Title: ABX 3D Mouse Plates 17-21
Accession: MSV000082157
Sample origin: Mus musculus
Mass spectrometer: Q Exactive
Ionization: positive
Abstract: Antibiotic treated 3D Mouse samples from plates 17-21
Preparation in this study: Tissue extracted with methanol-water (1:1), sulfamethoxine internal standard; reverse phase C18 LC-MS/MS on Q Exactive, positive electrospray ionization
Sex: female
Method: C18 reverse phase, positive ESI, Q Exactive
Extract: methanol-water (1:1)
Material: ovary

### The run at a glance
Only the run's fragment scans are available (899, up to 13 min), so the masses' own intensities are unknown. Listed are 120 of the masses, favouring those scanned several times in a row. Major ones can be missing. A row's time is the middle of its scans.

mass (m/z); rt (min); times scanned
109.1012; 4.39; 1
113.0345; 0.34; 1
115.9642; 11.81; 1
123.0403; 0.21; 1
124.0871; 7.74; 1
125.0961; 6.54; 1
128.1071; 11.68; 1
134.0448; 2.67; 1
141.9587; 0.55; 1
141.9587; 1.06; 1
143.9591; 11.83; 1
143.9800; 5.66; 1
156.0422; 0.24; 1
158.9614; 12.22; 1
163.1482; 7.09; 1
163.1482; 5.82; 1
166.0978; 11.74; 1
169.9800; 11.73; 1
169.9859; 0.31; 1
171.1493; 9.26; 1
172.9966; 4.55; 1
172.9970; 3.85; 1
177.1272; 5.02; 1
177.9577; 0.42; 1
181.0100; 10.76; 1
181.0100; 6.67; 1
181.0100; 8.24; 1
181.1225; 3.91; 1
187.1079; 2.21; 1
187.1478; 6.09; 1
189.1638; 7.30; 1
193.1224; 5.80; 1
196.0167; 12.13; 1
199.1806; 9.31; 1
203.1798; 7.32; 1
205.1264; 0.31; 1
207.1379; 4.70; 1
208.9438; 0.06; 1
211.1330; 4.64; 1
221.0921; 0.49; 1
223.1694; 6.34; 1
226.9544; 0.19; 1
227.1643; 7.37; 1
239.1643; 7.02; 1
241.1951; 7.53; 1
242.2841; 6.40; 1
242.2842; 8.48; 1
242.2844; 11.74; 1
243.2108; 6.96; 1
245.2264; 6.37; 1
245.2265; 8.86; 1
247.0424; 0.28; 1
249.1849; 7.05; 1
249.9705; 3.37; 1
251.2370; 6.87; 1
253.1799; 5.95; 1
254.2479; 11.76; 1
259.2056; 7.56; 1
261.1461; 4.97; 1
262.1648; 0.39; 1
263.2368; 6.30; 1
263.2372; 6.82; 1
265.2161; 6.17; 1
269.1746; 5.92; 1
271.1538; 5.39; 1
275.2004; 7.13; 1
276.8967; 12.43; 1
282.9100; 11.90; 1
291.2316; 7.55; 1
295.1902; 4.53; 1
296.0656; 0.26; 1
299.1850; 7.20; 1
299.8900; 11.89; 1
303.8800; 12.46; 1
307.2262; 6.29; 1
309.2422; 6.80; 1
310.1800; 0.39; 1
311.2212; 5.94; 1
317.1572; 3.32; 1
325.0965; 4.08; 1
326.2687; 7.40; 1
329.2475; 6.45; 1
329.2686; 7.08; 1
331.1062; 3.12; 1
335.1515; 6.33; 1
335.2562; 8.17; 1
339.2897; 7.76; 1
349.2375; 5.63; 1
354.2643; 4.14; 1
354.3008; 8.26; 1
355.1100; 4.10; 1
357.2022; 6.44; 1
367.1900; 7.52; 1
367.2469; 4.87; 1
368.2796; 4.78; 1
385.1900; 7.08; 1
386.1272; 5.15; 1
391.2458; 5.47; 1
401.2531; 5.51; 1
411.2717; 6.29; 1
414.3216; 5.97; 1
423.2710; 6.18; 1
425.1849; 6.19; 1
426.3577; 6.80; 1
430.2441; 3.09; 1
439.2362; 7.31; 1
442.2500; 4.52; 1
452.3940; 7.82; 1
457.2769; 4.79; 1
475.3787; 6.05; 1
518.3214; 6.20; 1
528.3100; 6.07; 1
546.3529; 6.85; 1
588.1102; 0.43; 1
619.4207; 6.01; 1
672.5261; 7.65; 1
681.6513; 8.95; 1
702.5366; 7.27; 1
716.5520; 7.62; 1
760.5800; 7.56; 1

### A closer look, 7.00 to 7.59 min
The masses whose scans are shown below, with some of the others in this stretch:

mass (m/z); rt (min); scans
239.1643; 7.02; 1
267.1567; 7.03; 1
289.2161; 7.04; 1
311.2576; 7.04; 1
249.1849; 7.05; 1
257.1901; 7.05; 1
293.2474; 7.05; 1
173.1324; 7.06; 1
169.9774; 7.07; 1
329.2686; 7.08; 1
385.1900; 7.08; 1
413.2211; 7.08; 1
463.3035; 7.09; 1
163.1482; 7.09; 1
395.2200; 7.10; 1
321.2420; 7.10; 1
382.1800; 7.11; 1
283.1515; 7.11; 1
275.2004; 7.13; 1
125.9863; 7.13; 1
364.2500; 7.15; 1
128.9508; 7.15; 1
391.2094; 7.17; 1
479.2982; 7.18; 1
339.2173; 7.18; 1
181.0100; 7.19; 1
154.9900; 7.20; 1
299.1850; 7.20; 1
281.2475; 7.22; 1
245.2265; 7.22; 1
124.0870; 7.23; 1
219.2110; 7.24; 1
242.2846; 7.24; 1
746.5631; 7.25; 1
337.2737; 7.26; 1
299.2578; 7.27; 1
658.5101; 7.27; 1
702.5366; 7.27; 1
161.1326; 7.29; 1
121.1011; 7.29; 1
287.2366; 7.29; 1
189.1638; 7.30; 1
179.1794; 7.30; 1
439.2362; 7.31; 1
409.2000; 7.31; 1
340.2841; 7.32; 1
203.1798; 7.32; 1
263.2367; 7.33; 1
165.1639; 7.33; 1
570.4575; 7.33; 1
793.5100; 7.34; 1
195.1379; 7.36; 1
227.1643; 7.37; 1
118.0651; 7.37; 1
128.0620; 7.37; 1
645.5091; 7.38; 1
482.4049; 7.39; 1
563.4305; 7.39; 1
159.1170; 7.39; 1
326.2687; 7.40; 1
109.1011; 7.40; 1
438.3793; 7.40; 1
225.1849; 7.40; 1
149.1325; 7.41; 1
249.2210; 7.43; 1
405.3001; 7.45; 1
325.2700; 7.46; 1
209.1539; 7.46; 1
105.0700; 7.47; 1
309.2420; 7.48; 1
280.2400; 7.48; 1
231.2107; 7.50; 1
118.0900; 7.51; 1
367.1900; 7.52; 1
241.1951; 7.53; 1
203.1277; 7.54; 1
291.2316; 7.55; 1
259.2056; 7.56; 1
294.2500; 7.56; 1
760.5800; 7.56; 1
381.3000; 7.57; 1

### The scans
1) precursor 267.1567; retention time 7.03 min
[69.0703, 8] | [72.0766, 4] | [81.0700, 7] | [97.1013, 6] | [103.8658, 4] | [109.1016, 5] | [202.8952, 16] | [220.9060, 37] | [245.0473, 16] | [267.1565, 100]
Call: By mass alone: 109.1016 C8H13+, 97.1013 C7H13+, 81.0700 C6H9+, 69.0703 C5H9+.

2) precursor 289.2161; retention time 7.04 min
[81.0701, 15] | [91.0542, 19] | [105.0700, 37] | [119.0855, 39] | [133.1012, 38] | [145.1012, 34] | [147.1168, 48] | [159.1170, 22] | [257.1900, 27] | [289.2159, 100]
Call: Ion formula C19H29O2+; adduct and structure open.
Peak formulas, by exact mass: 81.0701 = C6H9+ | 91.0542 = C7H7+ (loss of C12H22O2) | 105.0700 = C8H9+ (loss of C11H20O2) | 119.0855 = C9H11+ (loss of C10H18O2) | 133.1012 = C10H13+ (loss of C9H16O2) | 145.1012 = C11H13+ (loss of C8H16O2) | 147.1168 = C11H15+ (loss of C8H14O2) | 159.1170 = C12H15+ (loss of C7H14O2) | 257.1900 = C18H25O+ (loss of CH4O) | 289.2159 = precursor

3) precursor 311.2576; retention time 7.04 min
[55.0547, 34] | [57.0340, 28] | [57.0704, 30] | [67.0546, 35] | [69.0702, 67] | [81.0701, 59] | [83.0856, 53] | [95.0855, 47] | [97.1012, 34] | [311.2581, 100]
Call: Ion formula C19H35O3+; adduct and structure open.
Peak formulas, by exact mass: 55.0547 = C4H7+ | 57.0340 = C3H5O+ | 57.0704 = C4H9+ | 67.0546 = C5H7+ | 69.0702 = C5H9+ | 81.0701 = C6H9+ | 83.0856 = C6H11+ | 95.0855 = C7H11+ | 97.1012 = C7H13+ | 311.2581 = precursor

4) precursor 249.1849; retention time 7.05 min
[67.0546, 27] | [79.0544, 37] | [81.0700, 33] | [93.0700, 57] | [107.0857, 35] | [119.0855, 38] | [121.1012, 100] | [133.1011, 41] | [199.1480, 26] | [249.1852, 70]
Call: Ion formula C16H25O2+; adduct and structure open.
Peak formulas, by exact mass: 67.0546 = C5H7+ (loss of C11H18O2) | 79.0544 = C6H7+ (loss of C10H18O2) | 81.0700 = C6H9+ (loss of C10H16O2) | 93.0700 = C7H9+ (loss of C9H16O2) | 107.0857 = C8H11+ (loss of C8H14O2) | 119.0855 = C9H11+ (loss of C7H14O2) | 121.1012 = C9H13+ (loss of C7H12O2) | 133.1011 = C10H13+ (loss of C6H12O2) | 199.1480 = C15H19+ | 249.1852 = precursor

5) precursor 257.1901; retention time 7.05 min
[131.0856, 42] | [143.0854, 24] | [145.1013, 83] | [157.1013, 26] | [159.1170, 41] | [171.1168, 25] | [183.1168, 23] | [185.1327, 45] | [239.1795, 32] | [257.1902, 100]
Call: Ion formula C18H25O+; adduct and structure open.
Peak formulas, by exact mass: 131.0856 = C10H11+ (loss of C8H14O) | 143.0854 = C11H11+ (loss of C7H14O) | 145.1013 = C11H13+ (loss of C7H12O) | 157.1013 = C12H13+ (loss of C6H12O) | 159.1170 = C12H15+ (loss of C6H10O) | 171.1168 = C13H15+ (loss of C5H10O) | 183.1168 = C14H15+ (loss of C4H10O) | 185.1327 = C14H17+ (loss of C4H8O) | 239.1795 = C18H23+ (loss of H2O) | 257.1902 = precursor

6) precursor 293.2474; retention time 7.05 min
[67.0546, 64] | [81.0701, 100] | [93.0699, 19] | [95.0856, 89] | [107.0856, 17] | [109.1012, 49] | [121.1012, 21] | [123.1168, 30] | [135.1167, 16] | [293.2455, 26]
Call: Tentatively the lipid FA 18:3 methyl ester (C19H32O2, [M+H]+).
Peak formulas, by exact mass: 67.0546 = C5H7+ | 81.0701 = C6H9+ | 93.0699 = C7H9+ | 95.0856 = C7H11+ (loss of C12H22O2) | 107.0856 = C8H11+ (loss of C11H22O2) | 109.1012 = C8H13+ (loss of C11H20O2) | 121.1012 = C9H13+ (loss of C10H20O2) | 123.1168 = C9H15+ (loss of C10H18O2) | 135.1167 = C10H15+ (loss of C9H18O2) | 293.2455 = precursor

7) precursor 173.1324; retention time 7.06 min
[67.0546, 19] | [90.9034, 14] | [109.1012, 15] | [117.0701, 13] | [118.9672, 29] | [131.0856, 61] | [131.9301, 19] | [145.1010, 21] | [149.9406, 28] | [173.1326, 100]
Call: Ion formula C13H17+; adduct and structure open. A better scan would help confirm this.

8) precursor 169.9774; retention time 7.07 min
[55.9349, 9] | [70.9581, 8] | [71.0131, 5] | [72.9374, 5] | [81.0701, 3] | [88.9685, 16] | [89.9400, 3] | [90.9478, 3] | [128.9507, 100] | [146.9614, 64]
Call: Likely inorganic or metal-containing ion.

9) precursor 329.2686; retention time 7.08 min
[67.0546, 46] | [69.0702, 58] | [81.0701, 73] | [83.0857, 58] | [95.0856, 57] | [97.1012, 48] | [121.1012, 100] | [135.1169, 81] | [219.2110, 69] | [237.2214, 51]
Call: Likely formula C19H36O4 ([M+H]+, ion C19H37O4+). Likely class: Glycerolipids.
Peak formulas, by exact mass: 67.0546 = C5H7+ | 69.0702 = C5H9+ | 81.0701 = C6H9+ | 83.0857 = C6H11+ | 95.0856 = C7H11+ | 97.1012 = C7H13+ | 121.1012 = C9H13+ | 135.1169 = C10H15+ | 219.2110 = C16H27+ | 237.2214 = C16H29O+ (loss of C3H8O3)

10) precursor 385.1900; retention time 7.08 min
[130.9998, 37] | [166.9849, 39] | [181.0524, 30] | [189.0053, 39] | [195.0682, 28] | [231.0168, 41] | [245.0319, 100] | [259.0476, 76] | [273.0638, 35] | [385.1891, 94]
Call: Likely metal adduct ion.

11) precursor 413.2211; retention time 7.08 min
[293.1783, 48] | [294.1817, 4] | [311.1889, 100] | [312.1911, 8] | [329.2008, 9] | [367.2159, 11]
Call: Mass differences fit CH2O2 to 367.2159. Tentative formulas, best first: C27H29N2O2+, score 0.26.

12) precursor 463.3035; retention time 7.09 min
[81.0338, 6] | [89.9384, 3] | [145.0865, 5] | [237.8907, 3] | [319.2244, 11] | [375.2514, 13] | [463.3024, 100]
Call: Tentative composition C25H44NaO6+.
Peak formulas, by exact mass: 81.0338 = C5H5O+ | 145.0865 = C7H13O3+ | 319.2244 = C18H32NaO3+ (loss of C7H12O3) | 375.2514 = C21H36NaO4+ (loss of C4H8O2) | 463.3024 = precursor

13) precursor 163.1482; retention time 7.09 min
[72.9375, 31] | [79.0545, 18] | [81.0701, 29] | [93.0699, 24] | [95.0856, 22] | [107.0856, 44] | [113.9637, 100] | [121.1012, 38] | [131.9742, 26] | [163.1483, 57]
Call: Tentative composition C12H19+.

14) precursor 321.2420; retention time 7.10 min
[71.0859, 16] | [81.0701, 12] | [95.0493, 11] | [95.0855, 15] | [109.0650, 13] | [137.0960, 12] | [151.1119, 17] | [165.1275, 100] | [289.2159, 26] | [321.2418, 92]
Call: Ion formula C20H33O3+; adduct and structure open.
Peak formulas, by exact mass: 71.0859 = C5H11+ | 81.0701 = C6H9+ | 95.0493 = C6H7O+ | 95.0855 = C7H11+ | 109.0650 = C7H9O+ | 137.0960 = C9H13O+ (loss of C11H20O2) | 151.1119 = C10H15O+ (loss of C10H18O2) | 165.1275 = C11H17O+ (loss of C9H16O2) | 289.2159 = C19H29O2+ (loss of CH4O) | 321.2418 = precursor
Possible structures (probability): methyl (E)-9-(3-methyl-5-pentylfuran-2-yl)non-8-enoate, CCCCCc1cc(C)c(C=CCCCCCCC(=O)OC)o1 as [M+H]+: 27% | methyl 9-hydroxy-9-(3-methyl-5-pentylfuran-2-yl)nonanoate, CCCCCc1cc(C)c(C(O)CCCCCCCC(=O)OC)o1 as [M+H-H2O]+: 6% | not listed: 67%

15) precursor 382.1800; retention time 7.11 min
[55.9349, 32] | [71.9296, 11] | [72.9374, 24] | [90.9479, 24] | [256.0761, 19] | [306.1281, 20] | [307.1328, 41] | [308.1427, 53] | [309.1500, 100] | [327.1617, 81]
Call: Probably not a sample metabolite as such: iron adduct ion, FeC16H37NO3Cl+.

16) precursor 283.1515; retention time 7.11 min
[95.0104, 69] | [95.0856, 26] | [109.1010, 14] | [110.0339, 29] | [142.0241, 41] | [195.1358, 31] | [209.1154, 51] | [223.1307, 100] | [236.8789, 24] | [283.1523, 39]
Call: Tentative composition C13H24NaO5+.
Peak formulas, by exact mass: 95.0104 = C3H4NaO2+ (loss of C10H20O3) | 95.0856 = C7H11+ (loss of C6H13NaO5) | 109.1010 = C8H13+ (loss of C5H11NaO5) | 195.1358 = C10H20NaO2+ (loss of C3H4O3) | 209.1154 = C10H18NaO3+ (loss of C3H6O2) | 223.1307 = C11H20NaO3+ (loss of C2H4O2) | 283.1523 = precursor

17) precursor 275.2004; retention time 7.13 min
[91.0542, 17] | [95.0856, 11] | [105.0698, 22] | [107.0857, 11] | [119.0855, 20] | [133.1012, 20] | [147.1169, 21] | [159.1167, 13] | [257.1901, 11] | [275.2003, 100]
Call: Ion formula C18H27O2+; adduct and structure open.
Peak formulas, by exact mass: 91.0542 = C7H7+ (loss of C11H20O2) | 95.0856 = C7H11+ (loss of C11H16O2) | 105.0698 = C8H9+ (loss of C10H18O2) | 107.0857 = C8H11+ (loss of C10H16O2) | 119.0855 = C9H11+ (loss of C9H16O2) | 133.1012 = C10H13+ (loss of C8H14O2) | 147.1169 = C11H15+ (loss of C7H12O2) | 159.1167 = C12H15+ (loss of C6H12O2) | 257.1901 = C18H25O+ (loss of H2O) | 275.2003 = precursor

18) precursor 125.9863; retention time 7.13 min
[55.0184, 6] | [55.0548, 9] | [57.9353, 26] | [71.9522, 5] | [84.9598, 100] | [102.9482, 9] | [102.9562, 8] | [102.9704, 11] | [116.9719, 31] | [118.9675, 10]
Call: Likely inorganic or metal-containing ion.

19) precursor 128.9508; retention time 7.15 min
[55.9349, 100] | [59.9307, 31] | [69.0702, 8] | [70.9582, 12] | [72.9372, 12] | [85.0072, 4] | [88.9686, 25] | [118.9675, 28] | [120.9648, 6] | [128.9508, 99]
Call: Likely inorganic or metal-containing ion.

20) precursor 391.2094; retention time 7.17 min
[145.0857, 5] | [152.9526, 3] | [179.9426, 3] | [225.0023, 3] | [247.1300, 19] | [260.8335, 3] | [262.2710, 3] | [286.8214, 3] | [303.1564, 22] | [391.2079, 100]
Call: Tentative composition C20H32NaO6+.
Peak formulas, by exact mass: 145.0857 = C7H13O3+ | 247.1300 = C13H20NaO3+ (loss of C7H12O3) | 303.1564 = C16H24NaO4+ (loss of C4H8O2) | 391.2079 = precursor

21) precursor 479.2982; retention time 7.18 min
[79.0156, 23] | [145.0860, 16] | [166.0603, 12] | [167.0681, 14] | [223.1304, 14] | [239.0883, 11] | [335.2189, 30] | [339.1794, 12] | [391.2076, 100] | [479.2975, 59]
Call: Tentative composition C25H44NaO7+. This ion alone may not settle the call.
Peak formulas, by exact mass: 79.0156 = C3H4NaO+ | 145.0860 = C7H13O3+ | 167.0681 = C7H12NaO3+ | 223.1304 = C11H20NaO3+ | 239.0883 = C10H16NaO5+ | 335.2189 = C18H32NaO4+ (loss of C7H12O3) | 339.1794 = C18H27O6+ | 479.2975 = precursor

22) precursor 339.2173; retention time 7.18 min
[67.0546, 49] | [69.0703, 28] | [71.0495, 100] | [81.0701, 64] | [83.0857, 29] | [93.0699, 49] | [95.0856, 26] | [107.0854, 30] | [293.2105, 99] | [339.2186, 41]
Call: Tentative composition C19H31O5+.
Peak formulas, by exact mass: 67.0546 = C5H7+ | 69.0703 = C5H9+ | 71.0495 = C4H7O+ | 81.0701 = C6H9+ | 83.0857 = C6H11+ | 93.0699 = C7H9+ | 95.0856 = C7H11+ | 107.0854 = C8H11+ | 293.2105 = C18H29O3+ (loss of CH2O2) | 339.2186 = precursor

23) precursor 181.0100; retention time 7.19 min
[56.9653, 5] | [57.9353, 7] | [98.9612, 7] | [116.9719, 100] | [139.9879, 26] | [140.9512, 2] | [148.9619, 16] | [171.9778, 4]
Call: Likely inorganic or metal-containing ion.

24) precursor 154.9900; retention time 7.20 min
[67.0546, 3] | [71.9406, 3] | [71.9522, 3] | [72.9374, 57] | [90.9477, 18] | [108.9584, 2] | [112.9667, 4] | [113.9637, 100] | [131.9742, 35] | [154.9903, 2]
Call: Likely inorganic or metal-containing ion.

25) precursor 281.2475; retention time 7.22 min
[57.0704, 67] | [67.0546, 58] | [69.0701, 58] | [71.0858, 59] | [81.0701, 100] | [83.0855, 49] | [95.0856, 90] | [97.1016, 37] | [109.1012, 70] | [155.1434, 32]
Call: Ion formula C18H33O2+; adduct and structure open.
Peak formulas, by exact mass: 57.0704 = C4H9+ | 67.0546 = C5H7+ | 69.0701 = C5H9+ | 71.0858 = C5H11+ | 81.0701 = C6H9+ | 83.0855 = C6H11+ (loss of C12H22O2) | 95.0856 = C7H11+ (loss of C11H22O2) | 97.1016 = C7H13+ (loss of C11H20O2) | 109.1012 = C8H13+ (loss of C10H20O2) | 155.1434 = C10H19O+ (loss of C8H14O)

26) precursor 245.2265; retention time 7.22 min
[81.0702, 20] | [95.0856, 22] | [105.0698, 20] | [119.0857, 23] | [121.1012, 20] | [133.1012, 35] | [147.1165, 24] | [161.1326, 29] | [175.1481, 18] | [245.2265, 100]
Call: Ion formula C18H29+; adduct and structure open.
Peak formulas, by exact mass: 81.0702 = C6H9+ (loss of C12H20) | 95.0856 = C7H11+ (loss of C11H18) | 105.0698 = C8H9+ (loss of C10H20) | 119.0857 = C9H11+ (loss of C9H18) | 121.1012 = C9H13+ (loss of C9H16) | 133.1012 = C10H13+ (loss of C8H16) | 147.1165 = C11H15+ (loss of C7H14) | 161.1326 = C12H17+ (loss of C6H12) | 175.1481 = C13H19+ (loss of C5H10) | 245.2265 = precursor

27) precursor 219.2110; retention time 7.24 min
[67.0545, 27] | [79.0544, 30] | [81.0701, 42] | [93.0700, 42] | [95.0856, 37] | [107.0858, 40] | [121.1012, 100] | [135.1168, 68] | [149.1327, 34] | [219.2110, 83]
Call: Ion formula C16H27+; adduct and structure open.
Peak formulas, by exact mass: 67.0545 = C5H7+ (loss of C11H20) | 79.0544 = C6H7+ (loss of C10H20) | 81.0701 = C6H9+ (loss of C10H18) | 93.0700 = C7H9+ (loss of C9H18) | 95.0856 = C7H11+ (loss of C9H16) | 107.0858 = C8H11+ (loss of C8H16) | 121.1012 = C9H13+ (loss of C7H14) | 135.1168 = C10H15+ (loss of C6H12) | 149.1327 = C11H17+ (loss of C5H10) | 219.2110 = precursor

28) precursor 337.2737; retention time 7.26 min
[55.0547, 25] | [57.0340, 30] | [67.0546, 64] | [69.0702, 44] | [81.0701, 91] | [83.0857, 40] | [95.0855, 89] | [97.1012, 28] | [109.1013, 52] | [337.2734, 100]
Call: Ion formula C21H37O3+; adduct and structure open.
Peak formulas, by exact mass: 55.0547 = C4H7+ | 57.0340 = C3H5O+ | 67.0546 = C5H7+ | 69.0702 = C5H9+ | 81.0701 = C6H9+ | 83.0857 = C6H11+ | 95.0855 = C7H11+ | 97.1012 = C7H13+ | 109.1013 = C8H13+ | 337.2734 = precursor

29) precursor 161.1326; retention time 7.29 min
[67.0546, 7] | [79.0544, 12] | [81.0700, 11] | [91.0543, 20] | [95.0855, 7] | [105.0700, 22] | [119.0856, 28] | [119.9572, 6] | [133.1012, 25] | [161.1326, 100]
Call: Ion formula C12H17+; adduct and structure open.
Peak formulas, by exact mass: 67.0546 = C5H7+ (loss of C7H10) | 79.0544 = C6H7+ (loss of C6H10) | 81.0700 = C6H9+ (loss of C6H8) | 91.0543 = C7H7+ (loss of C5H10) | 95.0855 = C7H11+ (loss of C5H6) | 105.0700 = C8H9+ (loss of C4H8) | 119.0856 = C9H11+ (loss of C3H6) | 133.1012 = C10H13+ (loss of C2H4) | 161.1326 = precursor

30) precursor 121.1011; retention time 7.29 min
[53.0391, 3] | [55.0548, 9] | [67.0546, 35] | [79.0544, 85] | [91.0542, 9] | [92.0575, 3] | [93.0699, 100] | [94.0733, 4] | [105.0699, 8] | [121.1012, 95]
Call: Ion formula C9H13+; adduct and structure open. May be an in-source fragment.
Peak formulas, by exact mass: 55.0548 = C4H7+ (loss of C5H6) | 67.0546 = C5H7+ (loss of C4H6) | 79.0544 = C6H7+ (loss of C3H6) | 91.0542 = C7H7+ (loss of C2H6) | 93.0699 = C7H9+ (loss of C2H4) | 105.0699 = C8H9+ (loss of CH4) | 121.1012 = precursor

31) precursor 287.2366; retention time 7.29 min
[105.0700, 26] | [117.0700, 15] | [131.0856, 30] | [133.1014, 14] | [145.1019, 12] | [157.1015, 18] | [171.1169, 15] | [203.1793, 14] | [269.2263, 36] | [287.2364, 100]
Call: Ion formula C20H31O+; adduct and structure open.
Peak formulas, by exact mass: 105.0700 = C8H9+ (loss of C12H22O) | 117.0700 = C9H9+ (loss of C11H22O) | 131.0856 = C10H11+ (loss of C10H20O) | 133.1014 = C10H13+ (loss of C10H18O) | 145.1019 = C11H13+ (loss of C9H18O) | 157.1015 = C12H13+ (loss of C8H18O) | 171.1169 = C13H15+ (loss of C7H16O) | 203.1793 = C15H23+ (loss of C5H8O) | 269.2263 = C20H29+ (loss of H2O) | 287.2364 = precursor

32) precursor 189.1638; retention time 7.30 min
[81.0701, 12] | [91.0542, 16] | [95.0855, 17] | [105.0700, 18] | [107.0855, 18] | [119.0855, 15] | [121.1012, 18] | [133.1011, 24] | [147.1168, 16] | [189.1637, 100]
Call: Ion formula C14H21+; adduct and structure open.
Peak formulas, by exact mass: 81.0701 = C6H9+ (loss of C8H12) | 91.0542 = C7H7+ (loss of C7H14) | 95.0855 = C7H11+ (loss of C7H10) | 105.0700 = C8H9+ (loss of C6H12) | 107.0855 = C8H11+ (loss of C6H10) | 119.0855 = C9H11+ (loss of C5H10) | 121.1012 = C9H13+ (loss of C5H8) | 133.1011 = C10H13+ (loss of C4H8) | 147.1168 = C11H15+ (loss of C3H6) | 189.1637 = precursor

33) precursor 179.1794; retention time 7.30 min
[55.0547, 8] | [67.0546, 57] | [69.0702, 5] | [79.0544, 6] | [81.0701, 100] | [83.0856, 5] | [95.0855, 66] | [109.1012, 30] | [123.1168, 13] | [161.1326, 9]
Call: Ion formula C13H23+; adduct and structure open.
Peak formulas, by exact mass: 55.0547 = C4H7+ (loss of C9H16) | 67.0546 = C5H7+ (loss of C8H16) | 69.0702 = C5H9+ (loss of C8H14) | 79.0544 = C6H7+ (loss of C7H16) | 81.0701 = C6H9+ (loss of C7H14) | 83.0856 = C6H11+ (loss of C7H12) | 95.0855 = C7H11+ (loss of C6H12) | 109.1012 = C8H13+ (loss of C5H10) | 123.1168 = C9H15+ (loss of C4H8)

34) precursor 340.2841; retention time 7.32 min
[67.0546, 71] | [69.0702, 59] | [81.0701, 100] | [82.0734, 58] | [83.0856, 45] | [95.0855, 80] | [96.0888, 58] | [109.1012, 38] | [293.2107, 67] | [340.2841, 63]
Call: Ion formula C20H38NO3+; adduct and structure open.
Peak formulas, by exact mass: 67.0546 = C5H7+ | 69.0702 = C5H9+ | 81.0701 = C6H9+ | 83.0856 = C6H11+ | 95.0855 = C7H11+ | 109.1012 = C8H13+ | 340.2841 = precursor

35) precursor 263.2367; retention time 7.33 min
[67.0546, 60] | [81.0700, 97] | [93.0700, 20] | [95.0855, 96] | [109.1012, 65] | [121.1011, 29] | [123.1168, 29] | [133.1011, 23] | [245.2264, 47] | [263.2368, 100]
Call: Ion formula C18H31O+; adduct and structure open.
Peak formulas, by exact mass: 67.0546 = C5H7+ (loss of C13H24O) | 81.0700 = C6H9+ (loss of C12H22O) | 93.0700 = C7H9+ (loss of C11H22O) | 95.0855 = C7H11+ (loss of C11H20O) | 109.1012 = C8H13+ (loss of C10H18O) | 121.1011 = C9H13+ (loss of C9H18O) | 123.1168 = C9H15+ (loss of C9H16O) | 133.1011 = C10H13+ (loss of C8H18O) | 245.2264 = C18H29+ (loss of H2O) | 263.2368 = precursor

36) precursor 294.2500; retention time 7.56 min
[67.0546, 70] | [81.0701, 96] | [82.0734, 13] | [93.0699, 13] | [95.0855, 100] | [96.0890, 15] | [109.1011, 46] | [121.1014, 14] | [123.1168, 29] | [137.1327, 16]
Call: Tentative composition C19H33O2+. What was isolated is the M+1 isotope of that ion.

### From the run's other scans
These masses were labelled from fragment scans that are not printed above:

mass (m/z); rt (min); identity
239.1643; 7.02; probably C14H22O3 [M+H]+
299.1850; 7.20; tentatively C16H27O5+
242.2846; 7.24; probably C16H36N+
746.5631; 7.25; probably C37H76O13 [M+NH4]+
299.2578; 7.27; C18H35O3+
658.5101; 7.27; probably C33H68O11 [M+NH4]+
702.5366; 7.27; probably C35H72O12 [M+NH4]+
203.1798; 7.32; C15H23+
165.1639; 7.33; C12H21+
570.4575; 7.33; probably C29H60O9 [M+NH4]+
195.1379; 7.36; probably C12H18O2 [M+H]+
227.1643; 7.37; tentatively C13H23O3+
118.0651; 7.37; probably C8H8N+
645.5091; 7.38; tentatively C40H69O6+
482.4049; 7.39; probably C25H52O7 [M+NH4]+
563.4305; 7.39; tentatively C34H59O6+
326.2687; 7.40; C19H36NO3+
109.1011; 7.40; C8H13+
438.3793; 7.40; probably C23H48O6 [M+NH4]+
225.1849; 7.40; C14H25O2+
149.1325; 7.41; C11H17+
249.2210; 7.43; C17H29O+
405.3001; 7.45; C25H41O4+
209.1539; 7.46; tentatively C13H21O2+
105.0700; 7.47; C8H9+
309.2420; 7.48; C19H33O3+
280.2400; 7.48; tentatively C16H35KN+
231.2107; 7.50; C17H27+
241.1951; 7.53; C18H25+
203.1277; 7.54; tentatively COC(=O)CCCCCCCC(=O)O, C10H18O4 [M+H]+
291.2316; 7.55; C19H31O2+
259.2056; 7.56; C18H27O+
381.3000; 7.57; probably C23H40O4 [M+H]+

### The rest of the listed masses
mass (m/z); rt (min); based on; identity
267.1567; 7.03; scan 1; not assigned
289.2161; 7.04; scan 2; C19H29O2+
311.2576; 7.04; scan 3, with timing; probably [M+H-H2O]+ of the molecule that gives 329.2686 (C19H36O4)
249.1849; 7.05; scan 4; C16H25O2+
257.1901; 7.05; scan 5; C18H25O+
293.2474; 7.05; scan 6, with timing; tentatively FA 18:3 methyl ester, C19H32O2 [M+H]+, though it may just be [M+H-2H2O]+ of the molecule that gives 329.2686 (C19H36O4)
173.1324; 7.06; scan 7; probably C13H17+
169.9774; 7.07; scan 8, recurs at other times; probably an inorganic or metal-containing ion (perhaps background, or a peak's tail)
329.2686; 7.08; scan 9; probably C19H36O4 [M+H]+
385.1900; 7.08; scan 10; probably a metal adduct ion
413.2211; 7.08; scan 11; not assigned
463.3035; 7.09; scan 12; tentatively C25H44NaO6+
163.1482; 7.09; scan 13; tentatively C12H19+
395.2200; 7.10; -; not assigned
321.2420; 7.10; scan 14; C20H33O3+
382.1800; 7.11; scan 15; probably an iron adduct ion
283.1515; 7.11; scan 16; tentatively C13H24NaO5+
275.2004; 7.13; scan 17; C18H27O2+
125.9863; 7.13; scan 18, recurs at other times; probably an inorganic or metal-containing ion (perhaps background, or a peak's tail)
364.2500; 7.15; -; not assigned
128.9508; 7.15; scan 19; probably an inorganic or metal-containing ion
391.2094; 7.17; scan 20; tentatively C20H32NaO6+
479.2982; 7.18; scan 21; tentatively C25H44NaO7+
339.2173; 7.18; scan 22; tentatively C19H31O5+
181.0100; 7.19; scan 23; probably an inorganic or metal-containing ion
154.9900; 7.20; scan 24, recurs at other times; probably an inorganic or metal-containing ion (perhaps background, or a peak's tail)
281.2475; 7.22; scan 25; C18H33O2+
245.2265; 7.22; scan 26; C18H29+
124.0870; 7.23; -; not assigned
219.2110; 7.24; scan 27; C16H27+
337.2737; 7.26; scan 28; C21H37O3+
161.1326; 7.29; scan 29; C12H17+
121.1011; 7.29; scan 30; C9H13+
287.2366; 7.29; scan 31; C20H31O+
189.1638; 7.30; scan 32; C14H21+
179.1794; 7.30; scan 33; C13H23+
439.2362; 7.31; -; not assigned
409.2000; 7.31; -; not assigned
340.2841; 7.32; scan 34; C20H38NO3+
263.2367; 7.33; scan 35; C18H31O+
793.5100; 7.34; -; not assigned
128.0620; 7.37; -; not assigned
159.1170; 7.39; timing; probably [M+H-2H2O]+ of the molecule that gives 195.1379 (C12H18O2)
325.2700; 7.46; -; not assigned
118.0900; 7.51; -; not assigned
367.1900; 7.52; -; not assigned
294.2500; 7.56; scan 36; perhaps an isotope peak of C19H33O2+
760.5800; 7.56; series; likely an ethoxylated polymer, in a series with steps of C2H4O

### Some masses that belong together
- At 7.08 min, 2 masses probably come from one molecule, C19H36O4: 329.2686 [M+H]+ and 311.2576 [M+H-H2O]+.
- At 7.36 min, 2 masses probably come from one molecule, C12H18O2: 195.1379 [M+H]+ and 159.1170 [M+H-2H2O]+.